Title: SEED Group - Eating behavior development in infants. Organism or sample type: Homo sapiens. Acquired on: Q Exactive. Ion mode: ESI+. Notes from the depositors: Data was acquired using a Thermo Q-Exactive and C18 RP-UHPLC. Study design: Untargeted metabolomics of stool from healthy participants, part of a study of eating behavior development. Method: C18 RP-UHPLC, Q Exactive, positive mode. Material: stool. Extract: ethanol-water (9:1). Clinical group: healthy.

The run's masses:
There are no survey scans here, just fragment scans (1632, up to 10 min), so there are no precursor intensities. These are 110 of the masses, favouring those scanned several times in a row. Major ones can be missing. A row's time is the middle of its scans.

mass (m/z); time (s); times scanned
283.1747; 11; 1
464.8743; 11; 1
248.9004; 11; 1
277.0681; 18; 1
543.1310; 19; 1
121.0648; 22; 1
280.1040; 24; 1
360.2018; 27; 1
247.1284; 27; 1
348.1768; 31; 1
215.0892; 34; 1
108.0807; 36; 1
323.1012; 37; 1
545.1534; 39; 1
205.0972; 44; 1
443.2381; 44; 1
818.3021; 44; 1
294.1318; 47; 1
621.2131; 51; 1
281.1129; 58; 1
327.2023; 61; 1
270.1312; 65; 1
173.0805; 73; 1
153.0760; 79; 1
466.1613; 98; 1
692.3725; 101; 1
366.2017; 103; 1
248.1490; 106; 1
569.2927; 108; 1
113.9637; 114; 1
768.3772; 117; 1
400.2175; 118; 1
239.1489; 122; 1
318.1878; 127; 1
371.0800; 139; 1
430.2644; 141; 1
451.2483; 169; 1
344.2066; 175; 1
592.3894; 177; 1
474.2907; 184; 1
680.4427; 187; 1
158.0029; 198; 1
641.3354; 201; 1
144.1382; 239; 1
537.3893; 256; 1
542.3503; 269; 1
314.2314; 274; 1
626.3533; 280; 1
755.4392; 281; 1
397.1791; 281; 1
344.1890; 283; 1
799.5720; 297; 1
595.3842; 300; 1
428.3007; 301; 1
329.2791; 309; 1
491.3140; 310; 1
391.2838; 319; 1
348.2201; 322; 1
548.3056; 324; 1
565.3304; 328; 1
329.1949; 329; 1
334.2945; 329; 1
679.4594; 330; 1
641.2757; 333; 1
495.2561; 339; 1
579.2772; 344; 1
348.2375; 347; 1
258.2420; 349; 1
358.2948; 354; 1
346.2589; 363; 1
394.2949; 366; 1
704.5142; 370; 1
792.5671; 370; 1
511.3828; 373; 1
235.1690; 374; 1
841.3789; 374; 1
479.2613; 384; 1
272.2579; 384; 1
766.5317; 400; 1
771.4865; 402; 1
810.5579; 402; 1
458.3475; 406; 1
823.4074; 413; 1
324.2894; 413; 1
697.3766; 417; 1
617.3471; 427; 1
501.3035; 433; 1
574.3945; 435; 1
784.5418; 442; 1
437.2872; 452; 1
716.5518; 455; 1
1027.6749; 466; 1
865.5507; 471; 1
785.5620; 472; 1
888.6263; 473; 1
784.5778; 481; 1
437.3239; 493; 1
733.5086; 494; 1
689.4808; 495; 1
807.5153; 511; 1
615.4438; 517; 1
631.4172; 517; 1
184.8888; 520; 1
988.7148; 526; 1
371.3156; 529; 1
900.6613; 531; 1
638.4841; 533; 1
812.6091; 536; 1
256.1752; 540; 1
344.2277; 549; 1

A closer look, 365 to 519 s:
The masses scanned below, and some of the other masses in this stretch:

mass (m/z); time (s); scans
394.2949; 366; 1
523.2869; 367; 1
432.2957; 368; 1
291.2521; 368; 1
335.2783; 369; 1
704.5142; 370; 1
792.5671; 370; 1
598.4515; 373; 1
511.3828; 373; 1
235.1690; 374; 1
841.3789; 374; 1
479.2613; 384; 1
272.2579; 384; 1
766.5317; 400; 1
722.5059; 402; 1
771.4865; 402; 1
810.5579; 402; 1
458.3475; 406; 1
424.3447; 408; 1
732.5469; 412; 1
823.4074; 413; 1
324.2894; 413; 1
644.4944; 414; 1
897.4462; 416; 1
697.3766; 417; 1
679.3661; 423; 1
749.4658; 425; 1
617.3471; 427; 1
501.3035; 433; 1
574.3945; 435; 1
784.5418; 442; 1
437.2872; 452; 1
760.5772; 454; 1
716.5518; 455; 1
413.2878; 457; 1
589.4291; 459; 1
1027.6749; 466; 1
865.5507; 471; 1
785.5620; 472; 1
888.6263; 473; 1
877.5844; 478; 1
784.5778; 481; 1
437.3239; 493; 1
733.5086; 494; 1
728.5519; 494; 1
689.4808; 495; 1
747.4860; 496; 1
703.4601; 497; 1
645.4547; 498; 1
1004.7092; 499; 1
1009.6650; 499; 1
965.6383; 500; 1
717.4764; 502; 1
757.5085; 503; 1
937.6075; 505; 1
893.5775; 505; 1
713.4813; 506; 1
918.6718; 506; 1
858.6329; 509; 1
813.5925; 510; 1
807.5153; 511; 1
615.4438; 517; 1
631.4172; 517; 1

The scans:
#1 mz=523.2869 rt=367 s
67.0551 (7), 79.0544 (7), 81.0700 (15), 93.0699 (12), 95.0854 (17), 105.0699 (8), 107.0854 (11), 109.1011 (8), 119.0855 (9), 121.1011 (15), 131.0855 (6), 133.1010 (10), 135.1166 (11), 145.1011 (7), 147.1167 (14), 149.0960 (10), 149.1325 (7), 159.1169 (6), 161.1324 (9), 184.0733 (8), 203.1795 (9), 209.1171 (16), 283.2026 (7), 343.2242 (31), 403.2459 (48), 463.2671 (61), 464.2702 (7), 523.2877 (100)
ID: Likely formula C26H44O9 ([M+Na]+, ion C26H44NaO9+).
Assigned peaks:
  67.0551 C5H7+
  79.0544 C6H7+
  81.0700 C6H9+
  93.0699 C7H9+
  95.0854 C7H11+
  105.0699 C8H9+
  107.0854 C8H11+
  109.1011 C8H13+
  119.0855 C9H11+
  121.1011 C9H13+
  131.0855 C10H11+
  135.1166 C10H15+
  145.1011 C11H13+
  147.1167 C11H15+
  149.0960 C10H13O+
  149.1325 C11H17+
  159.1169 C12H15+
  161.1324 C12H17+
  203.1795 C15H23+
  209.1171 C12H17O3+
  283.2026 C18H28NaO+
  343.2242 C20H32NaO3+
  403.2459 C22H36NaO5+
  463.2671 C24H40NaO7+
  523.2877 precursor

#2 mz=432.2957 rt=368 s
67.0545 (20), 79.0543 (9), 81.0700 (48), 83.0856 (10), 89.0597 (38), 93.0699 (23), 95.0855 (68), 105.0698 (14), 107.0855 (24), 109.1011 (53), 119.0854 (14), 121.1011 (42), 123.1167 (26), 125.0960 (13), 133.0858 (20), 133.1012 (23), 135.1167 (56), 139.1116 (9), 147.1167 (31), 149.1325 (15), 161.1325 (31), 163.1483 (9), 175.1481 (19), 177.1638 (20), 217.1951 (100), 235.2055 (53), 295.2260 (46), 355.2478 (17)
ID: Likely formula C22H38O7 ([M+NH4]+, ion C22H42NO7+).
Assigned peaks:
  67.0545 C5H7+
  79.0543 C6H7+
  81.0700 C6H9+
  83.0856 C6H11+
  89.0597 C4H9O2+
  93.0699 C7H9+
  95.0855 C7H11+
  105.0698 C8H9+
  107.0855 C8H11+
  109.1011 C8H13+
  119.0854 C9H11+
  121.1011 C9H13+
  123.1167 C9H15+
  125.0960 C8H13O+
  135.1167 C10H15+
  139.1116 C9H15O+
  147.1167 C11H15+
  149.1325 C11H17+
  161.1325 C12H17+
  163.1483 C12H19+
  175.1481 C13H19+
  177.1638 C13H21+
  217.1951 C16H25+
  235.2055 C16H27O+
  295.2260 C18H31O3+
  355.2478 C20H35O5+

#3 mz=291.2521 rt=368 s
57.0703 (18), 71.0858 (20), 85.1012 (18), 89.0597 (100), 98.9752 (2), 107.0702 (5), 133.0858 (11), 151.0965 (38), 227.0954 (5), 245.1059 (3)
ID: Likely 2-[2-(2-decoxyethoxy)ethoxy]ethanol, CCCCCCCCCCOCCOCCOCCO or a close isomer (C16H34O4, [M+H]+). Class: Organooxygen compounds.
Assigned peaks:
  57.0703 C4H9+
  71.0858 C5H11+
  85.1012 C6H13+
  107.0702 C4H11O3+
  151.0965 C6H15O4+

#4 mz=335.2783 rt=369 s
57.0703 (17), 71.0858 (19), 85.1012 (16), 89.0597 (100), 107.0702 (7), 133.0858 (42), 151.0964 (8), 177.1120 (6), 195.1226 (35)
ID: Tentatively 2-[2-[2-(2-decoxyethoxy)ethoxy]ethoxy]ethanol, CCCCCCCCCCOCCOCCOCCOCCO or a related isomer (C18H38O5, [M+H]+).
Assigned peaks:
  57.0703 C4H9+
  71.0858 C5H11+
  85.1012 C6H13+
  107.0702 C4H11O3+
  151.0964 C6H15O4+
  195.1226 C8H19O5+

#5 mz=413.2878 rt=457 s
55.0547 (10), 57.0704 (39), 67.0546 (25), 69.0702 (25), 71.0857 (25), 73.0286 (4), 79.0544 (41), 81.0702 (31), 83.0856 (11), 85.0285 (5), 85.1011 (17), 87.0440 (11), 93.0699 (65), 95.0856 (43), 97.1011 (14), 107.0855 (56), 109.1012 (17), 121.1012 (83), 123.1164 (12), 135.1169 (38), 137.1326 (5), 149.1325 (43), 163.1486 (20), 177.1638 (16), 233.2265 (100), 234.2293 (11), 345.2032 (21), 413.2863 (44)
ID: Tentative composition C23H41O6+.
Chance of each structure for C23H40O6 [M+H]+:
  2,4-diacetyloxyheptadec-16-enyl acetate, C=CCCCCCCCCCCCC(CC(COC(C)=O)OC(C)=O)OC(C)=O 0.22
  something else 0.78
Assigned peaks:
  55.0547 C4H7+
  57.0704 C4H9+
  67.0546 C5H7+
  69.0702 C5H9+
  71.0857 C5H11+
  73.0286 C3H5O2+
  79.0544 C6H7+
  81.0702 C6H9+
  83.0856 C6H11+
  85.0285 C4H5O2+
  85.1011 C6H13+
  87.0440 C4H7O2+
  93.0699 C7H9+
  95.0856 C7H11+
  97.1011 C7H13+
  107.0855 C8H11+
  109.1012 C8H13+
  121.1012 C9H13+
  123.1164 C9H15+
  135.1169 C10H15+
  137.1326 C10H17+
  149.1325 C11H17+
  163.1486 C12H19+
  177.1638 C13H21+
  233.2265 C17H29+
  413.2863 precursor

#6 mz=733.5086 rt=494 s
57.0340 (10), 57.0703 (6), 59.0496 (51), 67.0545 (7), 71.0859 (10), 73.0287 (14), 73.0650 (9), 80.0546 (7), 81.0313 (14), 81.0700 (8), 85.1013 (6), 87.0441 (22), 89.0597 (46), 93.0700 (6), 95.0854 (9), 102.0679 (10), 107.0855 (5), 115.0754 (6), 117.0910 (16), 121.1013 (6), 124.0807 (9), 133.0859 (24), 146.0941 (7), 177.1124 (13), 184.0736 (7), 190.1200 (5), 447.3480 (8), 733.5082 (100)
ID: Likely formula C37H74O12 ([M+Na]+, ion C37H74NaO12+). Another ion of the same compound would help confirm this.
Assigned peaks:
  57.0340 C3H5O+
  57.0703 C4H9+
  59.0496 C3H7O+
  67.0545 C5H7+
  71.0859 C5H11+
  73.0287 C3H5O2+
  73.0650 C4H9O+
  81.0313 C3H6NaO+
  81.0700 C6H9+
  85.1013 C6H13+
  87.0441 C4H7O2+
  89.0597 C4H9O2+
  93.0700 C7H9+
  95.0854 C7H11+
  107.0855 C8H11+
  115.0754 C6H11O2+
  117.0910 C6H13O2+
  121.1013 C9H13+
  177.1124 C8H17O4+
  733.5082 precursor

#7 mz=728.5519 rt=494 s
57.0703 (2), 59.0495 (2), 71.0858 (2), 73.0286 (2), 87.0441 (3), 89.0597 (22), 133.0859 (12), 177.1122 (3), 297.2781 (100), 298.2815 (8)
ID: Appears at about the same time as scan 6, and the two masses fit one molecule, C37H74O12, as [M+Na]+ there and [M+NH4]+ here. The ion is then C37H78NO12+.
Chance of each structure for C37H74O12 [M+NH4]+:
  CCCCCCCCCCCCCCCCC(=O)OCCOCCOCCOCCOCCOCCOCCOCCOCCOCCO (in silico) 0.19
  something else 0.81
Assigned peaks:
  89.0597 C4H9O2+
  297.2781 C19H37O2+

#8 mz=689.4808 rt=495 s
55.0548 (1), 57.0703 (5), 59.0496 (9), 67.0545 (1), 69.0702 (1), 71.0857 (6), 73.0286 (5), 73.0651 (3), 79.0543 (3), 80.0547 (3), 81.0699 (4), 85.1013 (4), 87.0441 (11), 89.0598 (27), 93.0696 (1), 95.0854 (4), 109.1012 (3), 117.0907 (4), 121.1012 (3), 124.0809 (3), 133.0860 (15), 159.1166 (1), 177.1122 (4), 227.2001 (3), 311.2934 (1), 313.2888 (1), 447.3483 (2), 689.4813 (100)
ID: Candidate ion formulas, none certain: C37H69O11+ 0.33. Small ions: 159.1166 C12H15+, 121.1012 C9H13+, 109.1012 C8H13+, 95.0854 C7H11+, 93.0696 C7H9+, 89.0598 C4H9O2+, 87.0441 C4H7O2+, 85.1013 C6H13+, 81.0699 C6H9+, 79.0543 C6H7+, 73.0651 C4H9O+, 73.0286 C3H5O2+, 71.0857 C5H11+, 67.0545 C5H7+, 59.0496 C3H7O+, 57.0703 C4H9+, 55.0548 C4H7+.

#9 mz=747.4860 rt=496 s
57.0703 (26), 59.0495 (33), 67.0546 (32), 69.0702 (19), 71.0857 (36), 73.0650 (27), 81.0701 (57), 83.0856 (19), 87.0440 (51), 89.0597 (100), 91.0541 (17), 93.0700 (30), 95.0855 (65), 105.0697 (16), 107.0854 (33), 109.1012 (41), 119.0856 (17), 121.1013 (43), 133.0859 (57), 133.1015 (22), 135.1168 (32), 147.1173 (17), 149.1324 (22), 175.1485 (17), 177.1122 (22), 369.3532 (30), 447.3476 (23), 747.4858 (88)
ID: Candidate ion formulas, none certain: C39H71O13+ 0.20. Small ions: 149.1324 C11H17+, 147.1173 C11H15+, 135.1168 C10H15+, 121.1013 C9H13+, 119.0856 C9H11+, 109.1012 C8H13+, 107.0854 C8H11+, 105.0697 C8H9+, 95.0855 C7H11+, 93.0700 C7H9+, 91.0541 C7H7+, 89.0597 C4H9O2+, 87.0440 C4H7O2+, 83.0856 C6H11+, 81.0701 C6H9+, 73.0650 C4H9O+, 71.0857 C5H11+, 69.0702 C5H9+, 67.0546 C5H7+, 59.0495 C3H7O+, 57.0703 C4H9+.

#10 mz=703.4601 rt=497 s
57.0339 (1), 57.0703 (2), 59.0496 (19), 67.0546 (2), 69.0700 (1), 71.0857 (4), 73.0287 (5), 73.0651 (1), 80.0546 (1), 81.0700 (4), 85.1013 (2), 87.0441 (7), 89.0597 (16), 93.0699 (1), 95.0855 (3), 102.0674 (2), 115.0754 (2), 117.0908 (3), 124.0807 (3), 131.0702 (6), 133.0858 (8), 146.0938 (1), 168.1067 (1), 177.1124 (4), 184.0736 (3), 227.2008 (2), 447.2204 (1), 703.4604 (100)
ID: Likely formula C35H68O12 ([M+Na]+, ion C35H68NaO12+). Another ion of the same compound would help confirm this.
Assigned peaks:
  57.0339 C3H5O+
  57.0703 C4H9+
  59.0496 C3H7O+
  67.0546 C5H7+
  69.0700 C5H9+
  71.0857 C5H11+
  73.0287 C3H5O2+
  73.0651 C4H9O+
  81.0700 C6H9+
  85.1013 C6H13+
  87.0441 C4H7O2+
  89.0597 C4H9O2+
  93.0699 C7H9+
  95.0855 C7H11+
  115.0754 C6H11O2+
  117.0908 C6H13O2+
  131.0702 C6H11O3+
  177.1124 C8H17O4+
  227.2008 C14H27O2+
  447.2204 C19H36NaO10+
  703.4604 precursor

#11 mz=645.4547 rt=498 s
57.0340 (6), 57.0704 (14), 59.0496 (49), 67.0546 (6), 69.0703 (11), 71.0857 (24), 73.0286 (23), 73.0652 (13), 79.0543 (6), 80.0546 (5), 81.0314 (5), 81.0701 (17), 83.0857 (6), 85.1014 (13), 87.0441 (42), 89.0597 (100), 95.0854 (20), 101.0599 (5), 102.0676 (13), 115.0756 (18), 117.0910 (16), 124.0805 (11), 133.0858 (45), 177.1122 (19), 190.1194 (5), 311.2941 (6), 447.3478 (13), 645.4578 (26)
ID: Elutes with scan 10, and together they fit one molecule, C35H68O12, as [M+Na]+ there and [M+H-2H2O]+ here. Going by this scan only: Likely formula C33H66O10 ([M+Na]+, ion C33H66NaO10+). Another ion of the same compound would help confirm this.
Assigned peaks:
  57.0340 C3H5O+
  57.0704 C4H9+
  59.0496 C3H7O+
  67.0546 C5H7+
  69.0703 C5H9+
  71.0857 C5H11+
  73.0286 C3H5O2+
  73.0652 C4H9O+
  79.0543 C6H7+
  81.0314 C3H6NaO+
  81.0701 C6H9+
  83.0857 C6H11+
  85.1014 C6H13+
  87.0441 C4H7O2+
  89.0597 C4H9O2+
  95.0854 C7H11+
  101.0599 C5H9O2+
  115.0756 C6H11O2+
  117.0910 C6H13O2+
  177.1122 C8H17O4+
  311.2941 C20H39O2+
  645.4578 precursor

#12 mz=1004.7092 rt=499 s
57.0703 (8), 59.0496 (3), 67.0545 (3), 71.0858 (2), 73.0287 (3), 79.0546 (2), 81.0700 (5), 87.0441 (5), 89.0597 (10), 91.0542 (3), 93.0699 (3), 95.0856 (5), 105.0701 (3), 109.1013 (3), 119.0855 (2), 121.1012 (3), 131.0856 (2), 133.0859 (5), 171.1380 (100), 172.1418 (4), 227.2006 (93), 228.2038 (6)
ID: Small ions: 171.1380 C10H19O2+, 95.0856 C7H11+, 89.0597 C4H9O2+, 57.0703 C4H9+.

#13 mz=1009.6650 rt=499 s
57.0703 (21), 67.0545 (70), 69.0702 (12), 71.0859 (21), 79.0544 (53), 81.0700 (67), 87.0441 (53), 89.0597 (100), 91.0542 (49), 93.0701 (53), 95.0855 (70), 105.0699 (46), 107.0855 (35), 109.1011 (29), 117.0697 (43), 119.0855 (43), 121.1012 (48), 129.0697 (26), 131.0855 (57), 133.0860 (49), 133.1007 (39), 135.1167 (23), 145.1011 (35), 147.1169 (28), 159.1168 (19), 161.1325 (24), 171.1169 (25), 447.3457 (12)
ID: Small ions: 171.1169 C13H15+, 161.1325 C12H17+, 159.1168 C12H15+, 147.1169 C11H15+, 145.1011 C11H13+, 135.1167 C10H15+, 131.0855 C10H11+, 129.0697 C10H9+, 121.1012 C9H13+, 119.0855 C9H11+, 117.0697 C9H9+, 109.1011 C8H13+, 107.0855 C8H11+, 105.0699 C8H9+, 95.0855 C7H11+, 93.0701 C7H9+, 91.0542 C7H7+, 89.0597 C4H9O2+, 87.0441 C4H7O2+, 81.0700 C6H9+, 79.0544 C6H7+, 71.0859 C5H11+, 69.0702 C5H9+, 67.0545 C5H7+, 57.0703 C4H9+.

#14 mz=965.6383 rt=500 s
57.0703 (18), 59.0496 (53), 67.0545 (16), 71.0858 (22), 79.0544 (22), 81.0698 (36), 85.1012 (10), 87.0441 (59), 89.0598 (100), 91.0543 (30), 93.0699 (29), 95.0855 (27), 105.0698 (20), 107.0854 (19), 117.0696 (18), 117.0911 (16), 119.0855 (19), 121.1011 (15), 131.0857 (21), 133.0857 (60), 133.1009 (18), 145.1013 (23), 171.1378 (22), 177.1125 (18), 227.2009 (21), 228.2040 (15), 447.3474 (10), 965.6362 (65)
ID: Small ions: 145.1013 C11H13+, 131.0857 C10H11+, 121.1011 C9H13+, 119.0855 C9H11+, 117.0911 C6H13O2+, 117.0696 C9H9+, 107.0854 C8H11+, 105.0698 C8H9+, 95.0855 C7H11+, 93.0699 C7H9+, 91.0543 C7H7+, 89.0598 C4H9O2+, 87.0441 C4H7O2+, 85.1012 C6H13+, 81.0698 C6H9+, 79.0544 C6H7+, 71.0858 C5H11+, 67.0545 C5H7+, 59.0496 C3H7O+, 57.0703 C4H9+.

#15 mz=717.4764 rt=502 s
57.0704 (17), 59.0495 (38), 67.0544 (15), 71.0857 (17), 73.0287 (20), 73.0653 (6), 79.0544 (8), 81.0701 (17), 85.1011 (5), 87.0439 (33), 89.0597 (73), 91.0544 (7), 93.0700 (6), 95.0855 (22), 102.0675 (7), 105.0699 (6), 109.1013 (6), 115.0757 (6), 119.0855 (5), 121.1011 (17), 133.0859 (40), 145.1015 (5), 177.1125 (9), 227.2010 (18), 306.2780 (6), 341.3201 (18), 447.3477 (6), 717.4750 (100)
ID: Likely formula C36H70O12 ([M+Na]+, ion C36H70NaO12+). This scan alone may not settle the call.
Chance of each structure for C36H70O12 [M+Na]+:
  CCCCCCCCCCCCCCCCCC(=O)OCCOCCOCCOCCOCCOCCOCCOCCOCC(=O)O 0.31
  something else 0.69
Assigned peaks:
  57.0704 C4H9+
  59.0495 C3H7O+
  67.0544 C5H7+
  71.0857 C5H11+
  73.0287 C3H5O2+
  73.0653 C4H9O+
  79.0544 C6H7+
  81.0701 C6H9+
  85.1011 C6H13+
  87.0439 C4H7O2+
  89.0597 C4H9O2+
  91.0544 C7H7+
  93.0700 C7H9+
  95.0855 C7H11+
  105.0699 C8H9+
  109.1013 C8H13+
  115.0757 C6H11O2+
  119.0855 C9H11+
  121.1011 C9H13+
  145.1015 C11H13+
  177.1125 C8H17O4+
  227.2010 C14H27O2+
  341.3201 C25H41+
  717.4750 precursor

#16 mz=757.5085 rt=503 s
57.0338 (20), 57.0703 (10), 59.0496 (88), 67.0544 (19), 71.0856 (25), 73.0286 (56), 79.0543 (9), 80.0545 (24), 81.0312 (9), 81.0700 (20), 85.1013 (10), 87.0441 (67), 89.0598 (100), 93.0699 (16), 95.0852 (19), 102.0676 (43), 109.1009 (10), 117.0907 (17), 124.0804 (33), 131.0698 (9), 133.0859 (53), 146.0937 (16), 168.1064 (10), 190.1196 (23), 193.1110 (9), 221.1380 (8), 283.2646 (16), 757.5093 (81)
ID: Candidate ion formulas, none certain: C41H73O12+ 0.49. Small ions: 109.1009 C8H13+, 95.0852 C7H11+, 93.0699 C7H9+, 89.0598 C4H9O2+, 87.0441 C4H7O2+, 85.1013 C6H13+, 81.0700 C6H9+, 79.0543 C6H7+, 73.0286 C3H5O2+, 71.0856 C5H11+, 67.0544 C5H7+, 59.0496 C3H7O+, 57.0703 C4H9+, 57.0338 C3H5O+.

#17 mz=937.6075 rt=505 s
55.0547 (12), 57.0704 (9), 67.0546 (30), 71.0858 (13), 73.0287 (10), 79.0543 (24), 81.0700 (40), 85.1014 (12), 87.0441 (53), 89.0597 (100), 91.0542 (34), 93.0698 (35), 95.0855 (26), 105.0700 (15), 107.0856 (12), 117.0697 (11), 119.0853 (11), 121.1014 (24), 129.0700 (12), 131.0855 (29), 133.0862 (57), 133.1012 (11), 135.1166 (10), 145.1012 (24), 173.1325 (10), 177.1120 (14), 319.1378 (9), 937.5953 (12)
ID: Likely formula C46H90O17 ([M+Na]+, ion C46H90NaO17+). Class: Carboxylic acids and derivatives. Another ion of the same compound would help confirm this.
Assigned peaks:
  55.0547 C4H7+
  57.0704 C4H9+
  67.0546 C5H7+
  71.0858 C5H11+
  73.0287 C3H5O2+
  79.0543 C6H7+
  81.0700 C6H9+
  85.1014 C6H13+
  87.0441 C4H7O2+
  89.0597 C4H9O2+
  91.0542 C7H7+
  93.0698 C7H9+
  95.0855 C7H11+
  105.0700 C8H9+
  107.0856 C8H11+
  117.0697 C9H9+
  119.0853 C9H11+
  121.1014 C9H13+
  129.0700 C10H9+
  131.0855 C10H11+
  135.1166 C10H15+
  145.1012 C11H13+
  173.1325 C13H17+
  177.1120 C8H17O4+

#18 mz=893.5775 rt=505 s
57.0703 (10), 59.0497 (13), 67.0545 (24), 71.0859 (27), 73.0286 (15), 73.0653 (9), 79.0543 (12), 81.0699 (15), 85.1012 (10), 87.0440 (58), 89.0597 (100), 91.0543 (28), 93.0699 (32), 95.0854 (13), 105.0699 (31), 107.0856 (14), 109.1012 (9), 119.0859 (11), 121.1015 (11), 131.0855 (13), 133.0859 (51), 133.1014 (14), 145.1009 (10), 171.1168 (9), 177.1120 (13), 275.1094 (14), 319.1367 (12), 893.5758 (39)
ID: Tentatively CCCCCCCCCCCCCCCCCC(=O)OCCOCCOCCOCCOCCOCCOCCOCCOCCOCCOCCOCCOCC(=O)O or a related isomer (C44H86O16, [M+Na]+). Another ion of the same compound would help confirm this.
Assigned peaks:
  57.0703 C4H9+
  59.0497 C3H7O+
  67.0545 C5H7+
  71.0859 C5H11+
  73.0286 C3H5O2+
  73.0653 C4H9O+
  79.0543 C6H7+
  81.0699 C6H9+
  85.1012 C6H13+
  87.0440 C4H7O2+
  89.0597 C4H9O2+
  91.0543 C7H7+
  93.0699 C7H9+
  95.0854 C7H11+
  105.0699 C8H9+
  107.0856 C8H11+
  109.1012 C8H13+
  119.0859 C9H11+
  121.1015 C9H13+
  131.0855 C10H11+
  145.1009 C11H13+
  171.1168 C13H15+
  177.1120 C8H17O4+
  275.1094 C10H20NaO7+
  319.1367 C12H24NaO8+
  893.5758 precursor

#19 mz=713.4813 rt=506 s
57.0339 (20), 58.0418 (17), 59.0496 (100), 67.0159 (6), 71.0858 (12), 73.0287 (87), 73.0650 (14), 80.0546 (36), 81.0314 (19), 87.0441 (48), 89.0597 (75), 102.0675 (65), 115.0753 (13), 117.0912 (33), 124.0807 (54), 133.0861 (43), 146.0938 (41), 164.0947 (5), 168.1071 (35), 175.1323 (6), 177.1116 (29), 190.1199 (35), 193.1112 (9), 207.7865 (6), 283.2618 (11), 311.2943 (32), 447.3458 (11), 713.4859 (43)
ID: Small ions: 117.0912 C6H13O2+, 115.0753 C6H11O2+, 89.0597 C4H9O2+, 87.0441 C4H7O2+, 73.0650 C4H9O+, 73.0287 C3H5O2+, 71.0858 C5H11+, 59.0496 C3H7O+, 57.0339 C3H5O+.

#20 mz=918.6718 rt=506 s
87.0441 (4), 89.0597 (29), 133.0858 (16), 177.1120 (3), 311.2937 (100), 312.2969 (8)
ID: Likely CCCCCCCCCCCCCCCCCC(=O)OCCOCCOCCOCCOCCOCCOCCOCCOCCOCCOCCOCCOCCOCCO or a close isomer (C46H92O16, [M+NH4]+).
Assigned peaks:
  87.0441 C4H7O2+
  89.0597 C4H9O2+
  311.2937 C20H39O2+

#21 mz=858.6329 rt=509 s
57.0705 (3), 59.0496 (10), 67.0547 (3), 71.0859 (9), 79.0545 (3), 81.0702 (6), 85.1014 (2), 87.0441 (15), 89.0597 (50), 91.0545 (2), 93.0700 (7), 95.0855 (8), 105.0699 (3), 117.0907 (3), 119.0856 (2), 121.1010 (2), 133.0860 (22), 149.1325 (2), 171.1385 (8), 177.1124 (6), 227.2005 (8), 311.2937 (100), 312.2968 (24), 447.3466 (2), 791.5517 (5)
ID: Small ions: 171.1385 C10H19O2+, 95.0855 C7H11+, 93.0700 C7H9+, 89.0597 C4H9O2+, 87.0441 C4H7O2+, 81.0702 C6H9+, 71.0859 C5H11+, 59.0496 C3H7O+.

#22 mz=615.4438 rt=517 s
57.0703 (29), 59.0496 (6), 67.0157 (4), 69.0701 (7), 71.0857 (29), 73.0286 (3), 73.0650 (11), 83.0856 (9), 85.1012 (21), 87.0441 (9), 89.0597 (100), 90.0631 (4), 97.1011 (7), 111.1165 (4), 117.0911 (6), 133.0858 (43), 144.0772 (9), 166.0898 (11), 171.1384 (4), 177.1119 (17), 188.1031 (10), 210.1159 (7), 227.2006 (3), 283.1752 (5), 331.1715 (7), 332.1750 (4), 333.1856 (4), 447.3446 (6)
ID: Small ions: 117.0911 C6H13O2+, 97.1011 C7H13+, 89.0597 C4H9O2+, 87.0441 C4H7O2+, 85.1012 C6H13+, 83.0856 C6H11+, 73.0650 C4H9O+, 71.0857 C5H11+, 69.0701 C5H9+, 59.0496 C3H7O+, 57.0703 C4H9+.

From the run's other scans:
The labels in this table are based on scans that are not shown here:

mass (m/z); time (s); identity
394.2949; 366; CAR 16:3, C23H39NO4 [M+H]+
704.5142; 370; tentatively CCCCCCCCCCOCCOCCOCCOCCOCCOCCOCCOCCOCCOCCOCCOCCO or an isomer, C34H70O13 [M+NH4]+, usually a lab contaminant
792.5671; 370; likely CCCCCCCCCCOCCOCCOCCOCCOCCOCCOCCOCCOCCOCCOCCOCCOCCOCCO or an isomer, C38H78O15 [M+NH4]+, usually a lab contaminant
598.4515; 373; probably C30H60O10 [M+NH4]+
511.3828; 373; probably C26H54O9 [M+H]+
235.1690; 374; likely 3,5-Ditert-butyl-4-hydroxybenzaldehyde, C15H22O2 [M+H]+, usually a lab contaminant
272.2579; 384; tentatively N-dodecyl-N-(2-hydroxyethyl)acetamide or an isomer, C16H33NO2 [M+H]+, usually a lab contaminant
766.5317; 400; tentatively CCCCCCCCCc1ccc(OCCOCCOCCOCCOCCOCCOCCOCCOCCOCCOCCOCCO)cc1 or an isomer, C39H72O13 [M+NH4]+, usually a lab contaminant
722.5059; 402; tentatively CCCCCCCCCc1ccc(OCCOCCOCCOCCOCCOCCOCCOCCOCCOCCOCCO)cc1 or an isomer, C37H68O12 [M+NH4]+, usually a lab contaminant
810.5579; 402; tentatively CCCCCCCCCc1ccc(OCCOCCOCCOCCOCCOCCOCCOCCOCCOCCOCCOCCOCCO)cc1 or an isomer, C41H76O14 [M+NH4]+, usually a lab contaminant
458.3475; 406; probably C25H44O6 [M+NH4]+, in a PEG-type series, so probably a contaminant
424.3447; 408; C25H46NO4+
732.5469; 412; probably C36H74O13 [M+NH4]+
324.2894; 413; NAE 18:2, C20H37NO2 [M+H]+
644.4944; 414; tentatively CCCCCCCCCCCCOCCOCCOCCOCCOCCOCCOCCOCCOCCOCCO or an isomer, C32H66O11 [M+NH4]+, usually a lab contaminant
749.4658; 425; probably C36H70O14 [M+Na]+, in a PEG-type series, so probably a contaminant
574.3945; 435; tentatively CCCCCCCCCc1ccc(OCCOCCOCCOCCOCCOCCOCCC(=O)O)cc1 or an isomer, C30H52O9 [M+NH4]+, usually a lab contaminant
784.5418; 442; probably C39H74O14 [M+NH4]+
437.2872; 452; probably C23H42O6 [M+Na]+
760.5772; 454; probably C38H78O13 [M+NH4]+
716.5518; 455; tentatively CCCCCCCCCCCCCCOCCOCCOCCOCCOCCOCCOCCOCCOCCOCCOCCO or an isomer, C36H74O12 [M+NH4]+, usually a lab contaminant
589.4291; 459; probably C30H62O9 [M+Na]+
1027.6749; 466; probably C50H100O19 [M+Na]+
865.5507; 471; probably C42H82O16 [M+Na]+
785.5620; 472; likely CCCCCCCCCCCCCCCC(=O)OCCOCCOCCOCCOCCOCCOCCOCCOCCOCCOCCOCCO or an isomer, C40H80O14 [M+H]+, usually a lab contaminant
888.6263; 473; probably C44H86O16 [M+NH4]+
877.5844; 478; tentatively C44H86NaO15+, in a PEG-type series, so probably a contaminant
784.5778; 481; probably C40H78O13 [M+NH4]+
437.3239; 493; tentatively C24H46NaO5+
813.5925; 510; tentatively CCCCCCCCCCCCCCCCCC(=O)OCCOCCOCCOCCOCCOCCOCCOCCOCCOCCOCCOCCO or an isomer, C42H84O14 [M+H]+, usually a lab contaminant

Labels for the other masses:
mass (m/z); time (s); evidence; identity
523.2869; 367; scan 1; probably C26H44O9 [M+Na]+
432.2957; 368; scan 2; probably C22H38O7 [M+NH4]+
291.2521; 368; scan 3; likely 2-[2-(2-decoxyethoxy)ethoxy]ethanol or an isomer, C16H34O4 [M+H]+, usually a lab contaminant
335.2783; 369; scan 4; tentatively 2-[2-[2-(2-decoxyethoxy)ethoxy]ethoxy]ethanol or an isomer, C18H38O5 [M+H]+, usually a lab contaminant
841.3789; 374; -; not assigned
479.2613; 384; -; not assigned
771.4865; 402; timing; probably [M+Na]+ of the molecule that gives 766.5317 (C39H72O13), usually a lab contaminant
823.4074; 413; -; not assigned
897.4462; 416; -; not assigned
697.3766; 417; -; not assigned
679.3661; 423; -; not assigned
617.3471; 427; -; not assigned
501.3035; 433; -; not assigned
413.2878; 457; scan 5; tentatively C23H41O6+
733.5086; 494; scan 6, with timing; probably [M+Na]+ of the molecule that gives 728.5519 (C37H74O12)
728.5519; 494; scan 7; probably C37H74O12 [M+NH4]+
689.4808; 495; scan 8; not assigned
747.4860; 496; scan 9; not assigned
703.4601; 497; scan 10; probably C35H68O12 [M+Na]+
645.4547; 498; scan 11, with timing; probably C33H66O10 [M+Na]+, though it may just be [M+H-2H2O]+ of the molecule that gives 703.4601 (C35H68O12)
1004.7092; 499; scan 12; not assigned
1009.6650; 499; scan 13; not assigned
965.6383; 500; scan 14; not assigned
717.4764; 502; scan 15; probably C36H70O12 [M+Na]+
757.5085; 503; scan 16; not assigned
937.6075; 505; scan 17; probably C46H90O17 [M+Na]+
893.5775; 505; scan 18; tentatively CCCCCCCCCCCCCCCCCC(=O)OCCOCCOCCOCCOCCOCCOCCOCCOCCOCCOCCOCCOCC(=O)O or an isomer, C44H86O16 [M+Na]+, usually a lab contaminant
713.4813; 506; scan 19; not assigned
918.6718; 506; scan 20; likely CCCCCCCCCCCCCCCCCC(=O)OCCOCCOCCOCCOCCOCCOCCOCCOCCOCCOCCOCCOCCOCCO or an isomer, C46H92O16 [M+NH4]+, usually a lab contaminant
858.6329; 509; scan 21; not assigned
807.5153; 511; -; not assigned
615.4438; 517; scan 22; not assigned
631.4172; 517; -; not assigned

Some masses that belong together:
- At 400 s, 2 masses probably come from one molecule, tentatively CCCCCCCCCc1ccc(OCCOCCOCCOCCOCCOCCOCCOCCOCCOCCOCCOCCO)cc1 or an isomer (C39H72O13), usually a lab contaminant: 766.5317 [M+NH4]+ and 771.4865 [M+Na]+.
- At 494 s, 2 masses probably come from one molecule, C37H74O12: 728.5519 [M+NH4]+ and 733.5086 [M+Na]+.